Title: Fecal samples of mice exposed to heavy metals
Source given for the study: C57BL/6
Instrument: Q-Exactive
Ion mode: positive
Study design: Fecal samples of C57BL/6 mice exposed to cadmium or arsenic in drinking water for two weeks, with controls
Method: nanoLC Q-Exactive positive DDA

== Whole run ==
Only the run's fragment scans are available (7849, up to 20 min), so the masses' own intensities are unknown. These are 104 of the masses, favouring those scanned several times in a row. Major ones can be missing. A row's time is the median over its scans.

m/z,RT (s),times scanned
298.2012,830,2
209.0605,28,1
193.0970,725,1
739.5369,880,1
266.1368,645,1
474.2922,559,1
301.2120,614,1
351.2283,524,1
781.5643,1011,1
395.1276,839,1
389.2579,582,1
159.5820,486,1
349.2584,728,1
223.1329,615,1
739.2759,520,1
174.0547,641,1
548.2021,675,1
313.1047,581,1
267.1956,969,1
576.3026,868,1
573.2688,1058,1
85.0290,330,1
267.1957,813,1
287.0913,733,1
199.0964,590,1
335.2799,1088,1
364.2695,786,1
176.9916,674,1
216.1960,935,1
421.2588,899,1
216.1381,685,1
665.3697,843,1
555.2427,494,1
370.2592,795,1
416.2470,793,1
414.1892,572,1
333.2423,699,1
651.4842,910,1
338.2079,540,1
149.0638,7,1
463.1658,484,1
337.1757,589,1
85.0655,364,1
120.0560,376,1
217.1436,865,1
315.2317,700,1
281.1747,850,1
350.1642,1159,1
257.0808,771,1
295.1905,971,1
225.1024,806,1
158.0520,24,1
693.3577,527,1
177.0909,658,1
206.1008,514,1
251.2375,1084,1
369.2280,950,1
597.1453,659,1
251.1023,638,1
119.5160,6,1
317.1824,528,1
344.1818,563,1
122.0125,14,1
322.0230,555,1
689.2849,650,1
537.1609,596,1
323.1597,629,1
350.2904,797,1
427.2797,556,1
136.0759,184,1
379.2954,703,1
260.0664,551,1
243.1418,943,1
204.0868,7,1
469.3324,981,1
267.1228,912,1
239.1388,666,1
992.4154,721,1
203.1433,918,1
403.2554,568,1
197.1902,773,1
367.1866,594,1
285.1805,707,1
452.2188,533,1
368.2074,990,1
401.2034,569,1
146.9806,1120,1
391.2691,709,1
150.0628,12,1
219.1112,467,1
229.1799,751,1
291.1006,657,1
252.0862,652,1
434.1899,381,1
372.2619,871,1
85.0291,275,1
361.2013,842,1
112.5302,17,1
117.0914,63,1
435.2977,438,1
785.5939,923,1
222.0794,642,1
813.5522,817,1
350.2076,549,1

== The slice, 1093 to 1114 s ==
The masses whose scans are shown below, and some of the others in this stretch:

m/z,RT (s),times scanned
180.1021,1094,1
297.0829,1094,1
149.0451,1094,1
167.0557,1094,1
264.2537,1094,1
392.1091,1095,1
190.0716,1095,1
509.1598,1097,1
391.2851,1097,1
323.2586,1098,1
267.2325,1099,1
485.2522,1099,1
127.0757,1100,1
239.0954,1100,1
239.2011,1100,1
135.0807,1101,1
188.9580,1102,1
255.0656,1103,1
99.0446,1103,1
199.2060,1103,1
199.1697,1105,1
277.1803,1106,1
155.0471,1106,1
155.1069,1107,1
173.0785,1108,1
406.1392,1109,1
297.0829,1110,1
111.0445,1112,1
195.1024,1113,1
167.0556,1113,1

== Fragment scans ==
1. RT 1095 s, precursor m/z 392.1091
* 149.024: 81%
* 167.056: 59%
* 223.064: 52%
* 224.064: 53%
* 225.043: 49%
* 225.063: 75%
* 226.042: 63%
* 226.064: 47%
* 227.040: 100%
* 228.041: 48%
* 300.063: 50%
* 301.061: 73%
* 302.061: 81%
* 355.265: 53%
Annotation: No confident formula. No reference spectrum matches.

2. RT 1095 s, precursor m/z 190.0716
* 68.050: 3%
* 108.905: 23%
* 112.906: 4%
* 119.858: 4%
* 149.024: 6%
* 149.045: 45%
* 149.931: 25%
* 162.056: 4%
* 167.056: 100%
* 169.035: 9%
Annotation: Reads as siloxane background ion.

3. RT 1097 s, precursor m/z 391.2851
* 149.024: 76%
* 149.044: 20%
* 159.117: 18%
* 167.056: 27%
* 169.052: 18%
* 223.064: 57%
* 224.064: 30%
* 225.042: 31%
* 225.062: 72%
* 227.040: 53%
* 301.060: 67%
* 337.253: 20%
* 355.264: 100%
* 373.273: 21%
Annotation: The ion is C24H39O4+. A better scan would help confirm this. Much of the strong signal is not assigned to this ion.

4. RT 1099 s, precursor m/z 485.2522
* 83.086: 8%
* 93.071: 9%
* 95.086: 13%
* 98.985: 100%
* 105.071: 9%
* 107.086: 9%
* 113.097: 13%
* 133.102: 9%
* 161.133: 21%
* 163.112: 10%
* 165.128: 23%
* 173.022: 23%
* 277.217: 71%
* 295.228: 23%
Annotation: Low-mass fragments fit 165.128 C11H17O+, 161.133 C12H17+, 133.102 C10H13+, 113.097 C7H13O+, 107.086 C8H11+, 105.071 C8H9+, 95.086 C7H11+, 93.071 C7H9+, 83.086 C6H11+. Tentative formulas, best first: C21H42O10P+, score 0.31. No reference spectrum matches.

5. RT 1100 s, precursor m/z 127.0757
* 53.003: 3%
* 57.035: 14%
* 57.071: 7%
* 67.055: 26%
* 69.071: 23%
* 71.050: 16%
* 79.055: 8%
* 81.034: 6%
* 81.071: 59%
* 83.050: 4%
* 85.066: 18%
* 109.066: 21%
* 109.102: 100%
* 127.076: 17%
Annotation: C7H11O2+; most likely C7H10O2 as [M+H]+. No structure assigned.
Fragment ions: 57.035: C3H5O+ (loss of C4H6O); 57.071: C4H9+ (loss of C3H2O2); 67.055: C5H7+ (loss of C2H4O2); 69.071: C5H9+ (loss of C2H2O2); 71.050: C4H7O+ (loss of C3H4O); 79.055: C6H7+ (loss of CH4O2); 81.034: C5H5O+ (loss of C2H6O); 81.071: C6H9+ (loss of CH2O2); 83.050: C5H7O+ (loss of C2H4O); 85.066: C5H9O+ (loss of C2H2O); 109.066: C7H9O+ (loss of H2O); 127.076: precursor

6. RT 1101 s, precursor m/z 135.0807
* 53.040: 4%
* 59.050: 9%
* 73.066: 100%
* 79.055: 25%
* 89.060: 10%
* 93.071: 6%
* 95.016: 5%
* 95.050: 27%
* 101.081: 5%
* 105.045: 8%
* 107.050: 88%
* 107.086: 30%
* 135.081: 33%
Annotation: The ion is C9H11O+.
Fragment ions: 59.050: C3H7O+ (loss of C6H4); 79.055: C6H7+ (loss of C3H4O); 93.071: C7H9+ (loss of C2H2O); 95.050: C6H7O+ (loss of C3H4); 107.050: C7H7O+ (loss of C2H4); 107.086: C8H11+ (loss of CO); 135.081: precursor

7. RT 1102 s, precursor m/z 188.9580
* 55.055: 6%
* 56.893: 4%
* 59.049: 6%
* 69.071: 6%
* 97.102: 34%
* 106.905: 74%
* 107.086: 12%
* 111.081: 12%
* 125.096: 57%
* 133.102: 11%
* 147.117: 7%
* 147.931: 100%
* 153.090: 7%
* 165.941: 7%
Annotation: Reads as inorganic or metal-containing ion.

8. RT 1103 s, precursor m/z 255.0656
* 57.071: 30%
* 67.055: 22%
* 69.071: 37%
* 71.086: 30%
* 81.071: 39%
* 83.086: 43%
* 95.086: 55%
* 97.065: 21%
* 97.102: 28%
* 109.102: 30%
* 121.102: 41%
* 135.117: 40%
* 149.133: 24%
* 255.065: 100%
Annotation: Low-mass fragments fit 97.102 C7H13+, 97.065 C6H9O+, 83.086 C6H11+, 81.071 C6H9+, 71.086 C5H11+, 69.071 C5H9+, 67.055 C5H7+, 57.071 C4H9+. No confident formula. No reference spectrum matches.

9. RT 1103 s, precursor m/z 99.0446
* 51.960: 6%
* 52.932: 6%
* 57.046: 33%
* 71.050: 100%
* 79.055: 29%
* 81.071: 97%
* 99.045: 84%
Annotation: Best ion formula, uncertain: C5H7O2+. A better scan would help confirm this.

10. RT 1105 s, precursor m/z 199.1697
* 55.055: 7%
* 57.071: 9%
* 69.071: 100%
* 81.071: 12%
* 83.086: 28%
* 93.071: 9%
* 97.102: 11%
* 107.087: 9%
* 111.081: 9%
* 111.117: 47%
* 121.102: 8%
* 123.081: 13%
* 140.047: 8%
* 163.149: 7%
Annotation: C12H23O2+; most likely C12H22O2 as [M+H]+. No structure assigned.
Fragment ions: 57.071: C4H9+ (loss of C8H14O2); 69.071: C5H9+ (loss of C7H14O2); 81.071: C6H9+ (loss of C6H14O2); 83.086: C6H11+ (loss of C6H12O2); 93.071: C7H9+; 97.102: C7H13+ (loss of C5H10O2); 107.087: C8H11+; 111.081: C7H11O+ (loss of C5H12O); 111.117: C8H15+ (loss of C4H8O2); 121.102: C9H13+; 163.149: C12H19+ (loss of 2 H2O)

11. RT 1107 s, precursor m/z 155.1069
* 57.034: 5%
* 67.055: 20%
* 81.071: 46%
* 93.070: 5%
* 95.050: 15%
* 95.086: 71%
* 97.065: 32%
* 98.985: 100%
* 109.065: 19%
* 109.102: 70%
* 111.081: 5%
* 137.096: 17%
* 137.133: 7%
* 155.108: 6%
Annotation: C9H15O2+; most likely C9H14O2 as [M+H]+. No structure assigned.
Fragment ions: 57.034: C3H5O+ (loss of C6H10O); 67.055: C5H7+ (loss of C4H8O2); 81.071: C6H9+ (loss of C3H6O2); 93.070: C7H9+ (loss of C2H6O2); 95.050: C6H7O+ (loss of C3H8O); 95.086: C7H11+ (loss of C2H4O2); 97.065: C6H9O+ (loss of C3H6O); 109.065: C7H9O+ (loss of C2H6O); 109.102: C8H13+ (loss of CH2O2); 111.081: C7H11O+ (loss of C2H4O); 137.096: C9H13O+ (loss of H2O); 155.108: precursor

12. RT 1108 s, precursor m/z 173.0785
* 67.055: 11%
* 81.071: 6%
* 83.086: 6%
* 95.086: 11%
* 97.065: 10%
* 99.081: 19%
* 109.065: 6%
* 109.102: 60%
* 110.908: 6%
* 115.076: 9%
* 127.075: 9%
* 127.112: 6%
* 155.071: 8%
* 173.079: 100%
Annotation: Best ion formula, uncertain: C6H14NaO4+. The call may need more than this one scan.

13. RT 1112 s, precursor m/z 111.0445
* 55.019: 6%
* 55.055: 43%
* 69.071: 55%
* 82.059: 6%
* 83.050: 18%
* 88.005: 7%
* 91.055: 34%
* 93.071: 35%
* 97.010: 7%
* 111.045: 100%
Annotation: The ion is C6H7O2+. A better scan would help confirm this.

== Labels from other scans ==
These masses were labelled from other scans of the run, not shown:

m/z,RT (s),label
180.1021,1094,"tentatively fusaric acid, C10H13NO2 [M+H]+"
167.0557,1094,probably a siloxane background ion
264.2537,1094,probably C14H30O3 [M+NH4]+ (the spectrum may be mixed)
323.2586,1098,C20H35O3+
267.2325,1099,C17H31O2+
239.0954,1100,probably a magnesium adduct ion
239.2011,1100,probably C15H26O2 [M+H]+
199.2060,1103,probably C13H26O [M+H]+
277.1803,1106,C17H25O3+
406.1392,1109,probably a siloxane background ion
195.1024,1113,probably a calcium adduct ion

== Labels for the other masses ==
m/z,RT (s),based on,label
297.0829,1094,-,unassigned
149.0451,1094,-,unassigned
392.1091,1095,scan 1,unassigned
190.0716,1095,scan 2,probably a siloxane background ion
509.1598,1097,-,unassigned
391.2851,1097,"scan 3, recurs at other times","probably C24H39O4+ (the spectrum may be mixed) (perhaps background, or a peak's tail)"
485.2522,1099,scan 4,unassigned
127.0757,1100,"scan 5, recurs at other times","probably C7H10O2 [M+H]+ (perhaps background, or a peak's tail)"
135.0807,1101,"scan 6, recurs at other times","C9H11O+ (perhaps background, or a peak's tail)"
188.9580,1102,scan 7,probably an inorganic or metal-containing ion
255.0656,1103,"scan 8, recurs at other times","unassigned (perhaps background, or a peak's tail)"
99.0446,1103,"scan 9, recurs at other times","tentatively C5H7O2+ (perhaps background, or a peak's tail)"
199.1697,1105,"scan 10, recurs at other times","probably C12H22O2 [M+H]+ (perhaps background, or a peak's tail)"
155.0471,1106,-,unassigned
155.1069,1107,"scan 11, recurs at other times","probably C9H14O2 [M+H]+ (perhaps background, or a peak's tail)"
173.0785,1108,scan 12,tentatively C6H14NaO4+
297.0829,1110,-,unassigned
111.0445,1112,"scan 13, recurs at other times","probably C6H7O2+ (perhaps background, or a peak's tail)"
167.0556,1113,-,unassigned